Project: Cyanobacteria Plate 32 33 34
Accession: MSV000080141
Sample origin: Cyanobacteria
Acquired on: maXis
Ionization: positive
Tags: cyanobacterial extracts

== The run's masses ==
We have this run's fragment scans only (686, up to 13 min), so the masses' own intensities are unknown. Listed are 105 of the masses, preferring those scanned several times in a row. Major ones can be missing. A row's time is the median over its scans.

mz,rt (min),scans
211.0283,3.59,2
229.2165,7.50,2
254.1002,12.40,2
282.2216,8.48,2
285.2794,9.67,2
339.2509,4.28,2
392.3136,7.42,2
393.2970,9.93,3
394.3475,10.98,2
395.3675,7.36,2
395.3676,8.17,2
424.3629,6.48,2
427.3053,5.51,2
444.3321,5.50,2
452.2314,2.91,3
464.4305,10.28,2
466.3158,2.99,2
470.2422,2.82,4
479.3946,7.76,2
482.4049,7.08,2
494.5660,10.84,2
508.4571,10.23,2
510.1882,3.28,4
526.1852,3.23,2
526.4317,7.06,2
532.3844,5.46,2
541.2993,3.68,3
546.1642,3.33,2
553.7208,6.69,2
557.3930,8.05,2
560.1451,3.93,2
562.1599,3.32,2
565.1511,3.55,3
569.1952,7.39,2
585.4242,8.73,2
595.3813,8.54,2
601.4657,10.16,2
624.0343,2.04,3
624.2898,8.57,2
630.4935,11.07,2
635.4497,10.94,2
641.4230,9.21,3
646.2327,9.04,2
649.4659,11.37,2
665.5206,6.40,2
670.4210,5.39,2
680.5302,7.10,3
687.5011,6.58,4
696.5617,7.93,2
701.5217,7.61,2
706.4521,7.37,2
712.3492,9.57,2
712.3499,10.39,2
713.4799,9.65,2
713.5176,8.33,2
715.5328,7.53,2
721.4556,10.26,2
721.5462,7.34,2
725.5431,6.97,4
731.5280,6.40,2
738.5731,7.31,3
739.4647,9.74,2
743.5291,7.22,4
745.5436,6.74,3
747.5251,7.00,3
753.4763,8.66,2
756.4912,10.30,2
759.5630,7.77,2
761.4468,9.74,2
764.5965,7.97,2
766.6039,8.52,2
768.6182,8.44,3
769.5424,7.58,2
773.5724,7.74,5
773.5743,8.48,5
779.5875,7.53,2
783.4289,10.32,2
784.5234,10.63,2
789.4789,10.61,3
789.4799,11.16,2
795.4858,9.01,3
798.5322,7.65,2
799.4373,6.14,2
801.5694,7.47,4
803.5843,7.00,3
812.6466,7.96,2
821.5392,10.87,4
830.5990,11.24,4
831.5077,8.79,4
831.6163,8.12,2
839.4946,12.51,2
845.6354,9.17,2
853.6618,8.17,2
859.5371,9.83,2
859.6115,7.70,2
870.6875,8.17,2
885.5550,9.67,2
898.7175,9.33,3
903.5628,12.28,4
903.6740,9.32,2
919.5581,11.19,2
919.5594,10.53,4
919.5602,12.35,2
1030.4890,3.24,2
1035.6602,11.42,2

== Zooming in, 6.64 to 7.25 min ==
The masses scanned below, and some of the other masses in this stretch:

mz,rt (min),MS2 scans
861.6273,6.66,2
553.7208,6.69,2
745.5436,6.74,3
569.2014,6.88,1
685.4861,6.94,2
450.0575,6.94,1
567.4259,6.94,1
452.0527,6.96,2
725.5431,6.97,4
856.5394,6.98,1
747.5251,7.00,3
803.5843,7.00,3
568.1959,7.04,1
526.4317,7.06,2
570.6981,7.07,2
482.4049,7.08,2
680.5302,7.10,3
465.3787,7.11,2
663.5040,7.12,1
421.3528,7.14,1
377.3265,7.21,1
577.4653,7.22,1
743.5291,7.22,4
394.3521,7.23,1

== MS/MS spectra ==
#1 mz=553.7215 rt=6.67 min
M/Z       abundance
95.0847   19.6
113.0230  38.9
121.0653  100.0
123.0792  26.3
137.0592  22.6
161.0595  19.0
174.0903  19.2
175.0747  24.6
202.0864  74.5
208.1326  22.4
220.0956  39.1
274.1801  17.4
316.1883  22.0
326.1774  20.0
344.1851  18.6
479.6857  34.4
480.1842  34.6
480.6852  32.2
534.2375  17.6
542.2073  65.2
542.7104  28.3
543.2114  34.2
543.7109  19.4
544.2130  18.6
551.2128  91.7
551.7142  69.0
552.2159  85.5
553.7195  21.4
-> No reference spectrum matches. Formula: undetermined. Low-mass fragments fit 121.0653 C8H9O+, 113.0230 C5H5O3+.

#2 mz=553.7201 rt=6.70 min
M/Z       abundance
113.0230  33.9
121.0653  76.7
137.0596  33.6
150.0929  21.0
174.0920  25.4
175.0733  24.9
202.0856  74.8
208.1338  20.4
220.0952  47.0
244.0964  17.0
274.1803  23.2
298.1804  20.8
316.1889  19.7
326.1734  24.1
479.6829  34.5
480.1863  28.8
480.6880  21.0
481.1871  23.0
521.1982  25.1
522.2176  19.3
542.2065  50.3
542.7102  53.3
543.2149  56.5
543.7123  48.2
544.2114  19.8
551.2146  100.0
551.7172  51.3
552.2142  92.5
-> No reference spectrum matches. Formula: undetermined. Low-mass fragments fit 121.0653 C8H9O+, 113.0230 C5H5O3+.

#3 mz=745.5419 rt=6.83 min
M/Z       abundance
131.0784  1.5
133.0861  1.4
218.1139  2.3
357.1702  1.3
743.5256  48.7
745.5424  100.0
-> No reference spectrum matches. Candidate ion formulas, none certain: C48H73O6+ 0.17.

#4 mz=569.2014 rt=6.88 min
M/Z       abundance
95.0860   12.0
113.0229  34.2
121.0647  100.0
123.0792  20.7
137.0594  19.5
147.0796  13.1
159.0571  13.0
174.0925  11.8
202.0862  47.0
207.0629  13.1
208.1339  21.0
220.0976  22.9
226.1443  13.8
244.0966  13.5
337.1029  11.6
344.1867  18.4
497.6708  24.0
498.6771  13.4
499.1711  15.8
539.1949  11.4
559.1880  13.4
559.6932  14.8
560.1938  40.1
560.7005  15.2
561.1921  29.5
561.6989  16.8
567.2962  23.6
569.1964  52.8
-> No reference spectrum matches. Formula: undetermined. Low-mass fragments fit 113.0229 C5H5O3+, 95.0860 C7H11+.

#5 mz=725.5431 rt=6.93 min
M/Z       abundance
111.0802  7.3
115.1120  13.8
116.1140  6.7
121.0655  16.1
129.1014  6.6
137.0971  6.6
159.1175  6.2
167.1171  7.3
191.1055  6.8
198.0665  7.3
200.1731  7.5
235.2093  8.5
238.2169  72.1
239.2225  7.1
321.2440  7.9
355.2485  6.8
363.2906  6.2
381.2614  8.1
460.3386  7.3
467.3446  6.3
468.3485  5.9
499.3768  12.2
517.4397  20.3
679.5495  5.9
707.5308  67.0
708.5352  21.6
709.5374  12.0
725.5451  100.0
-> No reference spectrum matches. Formula: undetermined. Neutral losses: H2O to 707.5308. Low-mass fragments fit 159.1175 C12H15+, 137.0971 C9H13O+, 121.0655 C8H9O+.

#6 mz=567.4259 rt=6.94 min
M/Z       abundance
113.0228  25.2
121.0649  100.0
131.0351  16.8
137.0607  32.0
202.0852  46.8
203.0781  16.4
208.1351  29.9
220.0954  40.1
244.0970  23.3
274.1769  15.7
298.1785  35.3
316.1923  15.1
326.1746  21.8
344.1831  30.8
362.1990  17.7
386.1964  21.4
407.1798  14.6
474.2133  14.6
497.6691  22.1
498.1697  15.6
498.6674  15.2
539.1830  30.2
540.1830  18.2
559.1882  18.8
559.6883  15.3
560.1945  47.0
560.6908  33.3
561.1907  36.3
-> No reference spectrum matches. Formula: undetermined. Low-mass fragments fit 137.0607 C8H9O2+, 113.0228 C5H5O3+.

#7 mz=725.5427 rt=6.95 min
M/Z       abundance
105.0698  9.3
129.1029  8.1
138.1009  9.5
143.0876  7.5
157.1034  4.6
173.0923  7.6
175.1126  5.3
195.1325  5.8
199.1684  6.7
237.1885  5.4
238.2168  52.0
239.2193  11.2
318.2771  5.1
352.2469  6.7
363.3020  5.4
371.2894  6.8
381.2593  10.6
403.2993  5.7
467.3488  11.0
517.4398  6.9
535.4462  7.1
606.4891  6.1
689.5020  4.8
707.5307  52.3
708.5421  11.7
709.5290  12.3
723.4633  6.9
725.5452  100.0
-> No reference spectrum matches. Formula: undetermined. Neutral losses: H2O to 707.5307. Low-mass fragments fit 129.1029 C6H13N2O+, 105.0698 C8H9+.

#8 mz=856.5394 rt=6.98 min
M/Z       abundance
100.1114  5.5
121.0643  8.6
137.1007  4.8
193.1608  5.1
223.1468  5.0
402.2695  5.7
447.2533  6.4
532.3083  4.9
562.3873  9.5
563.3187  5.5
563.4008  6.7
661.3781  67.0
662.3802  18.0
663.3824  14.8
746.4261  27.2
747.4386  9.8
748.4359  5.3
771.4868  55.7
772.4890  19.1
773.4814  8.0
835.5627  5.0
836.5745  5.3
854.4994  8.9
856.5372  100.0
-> C44H75N5NaO10+; most likely C44H75N5O10 as [M+Na]+. No structure assigned.
Possible structures for C44H75N5O10 [M+Na]+ (probability): Aurilide B, CCC=C(C)C1OC(=O)C(C)N(C)C(=O)C(C(C)C)NC(=O)CN(C)C(=O)C(C(C)CC)N(C)C(=O)C(C(C)C)NC(=O)C(C(C)CC)OC(=O)C(C)=CCC(O)C1C 10%; Aurilide A, CCC=C(C)C1OC(=O)C(C)N(C)C(=O)C(C(C)C)NC(=O)CN(C)C(=O)C(CC(C)C)N(C)C(=O)C(C(C)C)NC(=O)C(C(C)CC)OC(=O)C(C)=CCC(O)C1C 4%; other 86%
Assigned peaks: 100.1114 C6H14N+; 121.0643 C8H9O+; 746.4261 C36H61N5NaO10+; 856.5372 precursor

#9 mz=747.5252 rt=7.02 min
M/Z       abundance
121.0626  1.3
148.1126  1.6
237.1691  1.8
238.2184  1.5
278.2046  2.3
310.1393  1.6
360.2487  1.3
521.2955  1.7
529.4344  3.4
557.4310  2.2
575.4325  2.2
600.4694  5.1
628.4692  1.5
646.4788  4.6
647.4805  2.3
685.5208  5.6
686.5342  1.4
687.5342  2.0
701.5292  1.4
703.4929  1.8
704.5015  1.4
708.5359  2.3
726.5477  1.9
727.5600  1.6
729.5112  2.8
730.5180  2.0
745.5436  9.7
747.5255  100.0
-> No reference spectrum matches. Formula: undetermined. Neutral losses: H2O to 729.5112. Low-mass fragments fit 148.1126 C10H14N+.

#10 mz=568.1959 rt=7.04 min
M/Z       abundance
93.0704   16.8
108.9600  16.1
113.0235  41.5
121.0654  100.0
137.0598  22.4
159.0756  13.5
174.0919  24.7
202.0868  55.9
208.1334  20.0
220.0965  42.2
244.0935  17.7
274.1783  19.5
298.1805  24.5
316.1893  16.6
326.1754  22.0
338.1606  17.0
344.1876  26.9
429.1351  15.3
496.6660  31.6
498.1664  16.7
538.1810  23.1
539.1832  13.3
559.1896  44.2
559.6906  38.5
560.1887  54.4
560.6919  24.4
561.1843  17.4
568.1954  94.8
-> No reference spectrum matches. Formula: undetermined. Low-mass fragments fit 159.0756 C6H11N2O3+, 121.0654 C8H9O+, 113.0235 C5H5O3+, 93.0704 C7H9+.

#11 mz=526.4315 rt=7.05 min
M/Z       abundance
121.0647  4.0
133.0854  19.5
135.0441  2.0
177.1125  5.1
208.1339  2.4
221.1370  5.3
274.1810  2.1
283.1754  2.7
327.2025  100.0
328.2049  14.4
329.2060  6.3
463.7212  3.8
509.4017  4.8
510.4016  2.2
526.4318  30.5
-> C27H60NO8+; most likely C27H56O8 as [M+NH4]+. No structure assigned.
Possible structures for C27H56O8 [M+NH4]+ (probability): CCCCCCCCCCCC(C)OCCOCCOCCOCCOCCOCCOCCO (in silico) 7%; CCCCC(CCCC)(CCCC)OCCOCCOCCOCCOCCOCCOCCO 3%; CCCCCCC(CCCCCC)OCCOCCOCCOCCOCCOCCOCCO (in silico) 3%; CCCCCCCCCCC(CC)OCCOCCOCCOCCOCCOCCOCCO (in silico) 3%; other 84%
Assigned peaks: 121.0647 C8H9O+; 327.2025 C14H31O8+; 509.4017 C27H57O8+ (NH3 lost); 526.4318 precursor

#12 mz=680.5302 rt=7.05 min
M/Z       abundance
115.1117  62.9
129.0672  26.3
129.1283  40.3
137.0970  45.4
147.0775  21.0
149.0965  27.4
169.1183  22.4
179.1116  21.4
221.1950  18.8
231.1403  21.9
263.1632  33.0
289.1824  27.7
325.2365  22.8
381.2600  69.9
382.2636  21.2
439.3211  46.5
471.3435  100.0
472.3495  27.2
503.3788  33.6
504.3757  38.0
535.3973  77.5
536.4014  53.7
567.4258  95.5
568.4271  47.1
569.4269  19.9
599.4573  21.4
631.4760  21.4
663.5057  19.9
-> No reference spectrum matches. Formula: undetermined. Neutral losses: NH3 to 663.5057. Low-mass fragments fit 149.0965 C10H13O+, 137.0970 C9H13O+, 129.1283 C8H17O+.

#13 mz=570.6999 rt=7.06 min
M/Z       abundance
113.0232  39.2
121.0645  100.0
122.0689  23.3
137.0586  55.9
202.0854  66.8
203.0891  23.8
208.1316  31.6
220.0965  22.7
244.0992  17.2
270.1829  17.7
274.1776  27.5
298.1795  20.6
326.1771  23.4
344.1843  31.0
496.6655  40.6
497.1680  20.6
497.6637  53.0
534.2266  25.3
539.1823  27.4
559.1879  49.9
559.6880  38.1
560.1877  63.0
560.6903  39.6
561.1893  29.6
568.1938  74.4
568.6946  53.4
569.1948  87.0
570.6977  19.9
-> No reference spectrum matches. Formula: undetermined. Low-mass fragments fit 113.0232 C5H5O3+.

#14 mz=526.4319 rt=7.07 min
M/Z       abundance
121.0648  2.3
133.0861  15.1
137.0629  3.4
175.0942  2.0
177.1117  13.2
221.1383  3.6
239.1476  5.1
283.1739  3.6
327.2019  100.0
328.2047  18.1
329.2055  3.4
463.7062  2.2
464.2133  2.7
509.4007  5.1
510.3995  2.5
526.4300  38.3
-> C27H60NO8+; most likely C27H56O8 as [M+NH4]+. No structure assigned.
Possible structures for C27H56O8 [M+NH4]+ (probability): CCCCCCCCCCCC(C)OCCOCCOCCOCCOCCOCCOCCO (in silico) 7%; CCCCC(CCCC)(CCCC)OCCOCCOCCOCCOCCOCCOCCO 3%; CCCCCCC(CCCCCC)OCCOCCOCCOCCOCCOCCOCCO (in silico) 3%; CCCCCCCCCCC(CC)OCCOCCOCCOCCOCCOCCOCCO (in silico) 3%; other 84%
Assigned peaks: 239.1476 C10H23O6+; 327.2019 C14H31O8+; 526.4300 precursor

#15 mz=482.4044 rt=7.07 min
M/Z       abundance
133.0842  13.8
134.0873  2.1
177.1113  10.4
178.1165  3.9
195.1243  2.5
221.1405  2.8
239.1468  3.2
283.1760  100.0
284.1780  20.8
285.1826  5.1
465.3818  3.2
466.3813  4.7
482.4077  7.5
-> C25H56NO7+; most likely C25H52O7 as [M+NH4]+. No structure assigned. A better scan would help confirm this.
Possible structures for C25H52O7 [M+NH4]+ (probability): CCCCCCCCCCCCCOCCOCCOCCOCCOCCOCCO 18%; CCCCCCCCCCCC(C)OCCOCCOCCOCCOCCOCCO (in silico) 8%; other 74%
Assigned peaks: 283.1760 C12H27O7+; 482.4077 precursor

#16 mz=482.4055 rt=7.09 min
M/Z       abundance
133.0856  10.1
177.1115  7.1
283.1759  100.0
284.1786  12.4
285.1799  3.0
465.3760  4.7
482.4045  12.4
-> C25H56NO7+; most likely C25H52O7 as [M+NH4]+. No structure assigned.
Possible structures for C25H52O7 [M+NH4]+ (probability): CCCCCCCCCCCCCOCCOCCOCCOCCOCCOCCO 24%; CCCCCCCCCCCC(C)OCCOCCOCCOCCOCCOCCO (in silico) 8%; other 68%
Assigned peaks: 283.1759 C12H27O7+; 465.3760 C25H53O7+ (NH3 lost); 482.4045 precursor

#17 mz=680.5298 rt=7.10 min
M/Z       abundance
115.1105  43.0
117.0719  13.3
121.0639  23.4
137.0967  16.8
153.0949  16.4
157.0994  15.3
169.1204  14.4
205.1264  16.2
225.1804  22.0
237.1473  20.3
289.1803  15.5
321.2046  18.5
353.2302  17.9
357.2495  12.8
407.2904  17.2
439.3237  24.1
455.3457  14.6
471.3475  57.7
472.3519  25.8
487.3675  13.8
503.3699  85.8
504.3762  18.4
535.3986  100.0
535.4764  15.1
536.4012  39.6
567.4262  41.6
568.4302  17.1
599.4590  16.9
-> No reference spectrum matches. Formula: undetermined. Low-mass fragments fit 137.0967 C9H13O+.

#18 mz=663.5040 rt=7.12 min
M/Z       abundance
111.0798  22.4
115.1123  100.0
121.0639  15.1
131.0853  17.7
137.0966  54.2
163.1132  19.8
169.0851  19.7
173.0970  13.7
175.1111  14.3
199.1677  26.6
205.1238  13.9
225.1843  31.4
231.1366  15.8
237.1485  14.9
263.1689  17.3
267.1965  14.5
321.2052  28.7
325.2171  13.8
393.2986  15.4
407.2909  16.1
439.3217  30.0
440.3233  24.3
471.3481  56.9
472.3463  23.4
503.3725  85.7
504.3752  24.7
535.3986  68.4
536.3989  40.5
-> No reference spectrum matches. Formula: undetermined. Low-mass fragments fit 137.0966 C9H13O+, 131.0853 C10H11+, 115.1123 C7H15O+.

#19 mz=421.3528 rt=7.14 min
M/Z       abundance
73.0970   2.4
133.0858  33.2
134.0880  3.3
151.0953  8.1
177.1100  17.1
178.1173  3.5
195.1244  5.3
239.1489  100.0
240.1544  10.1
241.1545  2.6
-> C23H49O6+; most likely C23H48O6 as [M+H]+. No structure assigned. A better scan would help confirm this.
Possible structures for C23H48O6 [M+H]+ (probability): CCCCCCCCCCCC(C)OCCOCCOCCOCCOCCO (in silico) 9%; 2-[2-[2-[2-(2-tridecoxyethoxy)ethoxy]ethoxy]ethoxy]ethanol, CCCCCCCCCCCCCOCCOCCOCCOCCOCCO 7%; CCCCCCCCCC(CCC)OCCOCCOCCOCCOCCO 6%; other 78%
Assigned peaks: 239.1489 C10H23O6+

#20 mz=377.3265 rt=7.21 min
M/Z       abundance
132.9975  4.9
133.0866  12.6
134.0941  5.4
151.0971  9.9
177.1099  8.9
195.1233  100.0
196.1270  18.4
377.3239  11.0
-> [M+H]+ of C21H44O5; a weak lead is 2-[2-[2-(2-tridecoxyethoxy)ethoxy]ethoxy]ethanol, CCCCCCCCCCCCCOCCOCCOCCOCCO or something close to it. Likely class: Organooxygen compounds.
Assigned peaks: 151.0971 C6H15O4+; 195.1233 C8H19O5+; 377.3239 precursor

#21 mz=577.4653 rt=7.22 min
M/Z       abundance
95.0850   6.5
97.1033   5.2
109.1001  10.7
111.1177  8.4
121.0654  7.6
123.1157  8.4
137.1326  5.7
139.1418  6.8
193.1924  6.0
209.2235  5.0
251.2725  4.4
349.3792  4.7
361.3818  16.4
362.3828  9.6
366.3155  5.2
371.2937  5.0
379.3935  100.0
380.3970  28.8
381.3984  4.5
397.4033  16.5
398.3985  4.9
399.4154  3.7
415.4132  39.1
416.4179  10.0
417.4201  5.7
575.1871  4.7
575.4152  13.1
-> [M+H]+ of C32H64O8; a weak lead is CC(O)CCCCCCCCCCCCCCCCCCCCCC(O)CCOC1OC(CO)C(O)C(O)C1O or something close to it.
Possible structures for C32H64O8 [M+H]+ (probability): CC(O)CCCCCCCCCCCCCCCCCCCCCC(O)CCOC1OC(CO)C(O)C(O)C1O 23%; other 77%
Assigned peaks: 95.0850 C7H11+; 109.1001 C8H13+; 111.1177 C8H15+; 121.0654 C8H9O+; 123.1157 C9H15+; 137.1326 C10H17+; 251.2725 C18H35+; 379.3935 C26H51O+; 397.4033 C26H53O2+; 415.4132 C26H55O3+

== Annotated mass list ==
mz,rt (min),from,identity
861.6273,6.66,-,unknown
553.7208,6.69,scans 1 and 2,unknown
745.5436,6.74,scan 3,unknown
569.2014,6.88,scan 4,unknown
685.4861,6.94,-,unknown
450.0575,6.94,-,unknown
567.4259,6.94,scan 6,unknown
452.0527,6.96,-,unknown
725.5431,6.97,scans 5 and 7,unknown
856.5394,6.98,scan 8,probably C44H75N5O10 [M+Na]+
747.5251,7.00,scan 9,unknown
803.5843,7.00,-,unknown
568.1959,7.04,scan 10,unknown
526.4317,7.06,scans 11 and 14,probably C27H56O8 [M+NH4]+
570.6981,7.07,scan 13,unknown
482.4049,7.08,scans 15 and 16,probably C25H52O7 [M+NH4]+
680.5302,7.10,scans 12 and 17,unknown
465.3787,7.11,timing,probably [M+H]+ of the molecule that gives 482.4049 (C25H52O7)
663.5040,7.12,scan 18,unknown
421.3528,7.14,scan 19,probably C23H48O6 [M+H]+
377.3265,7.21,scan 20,"tentatively 2-[2-[2-(2-tridecoxyethoxy)ethoxy]ethoxy]ethanol or an isomer, C21H44O5 [M+H]+, usually a lab contaminant"
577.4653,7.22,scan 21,"tentatively CC(O)CCCCCCCCCCCCCCCCCCCCCC(O)CCOC1OC(CO)C(O)C(O)C1O or an isomer, C32H64O8 [M+H]+"
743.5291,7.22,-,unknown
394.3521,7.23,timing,"probably [M+NH4]+ of the molecule that gives 377.3265 (C21H44O5), usually a lab contaminant"

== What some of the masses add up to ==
- At 7.08 min, 2 masses probably come from one molecule, C25H52O7: 482.4049 [M+NH4]+ and 465.3787 [M+H]+.
- At 7.21 min, 2 masses probably come from one molecule, tentatively 2-[2-[2-(2-tridecoxyethoxy)ethoxy]ethoxy]ethanol or an isomer (C21H44O5), usually a lab contaminant: 377.3265 [M+H]+ and 394.3521 [M+NH4]+.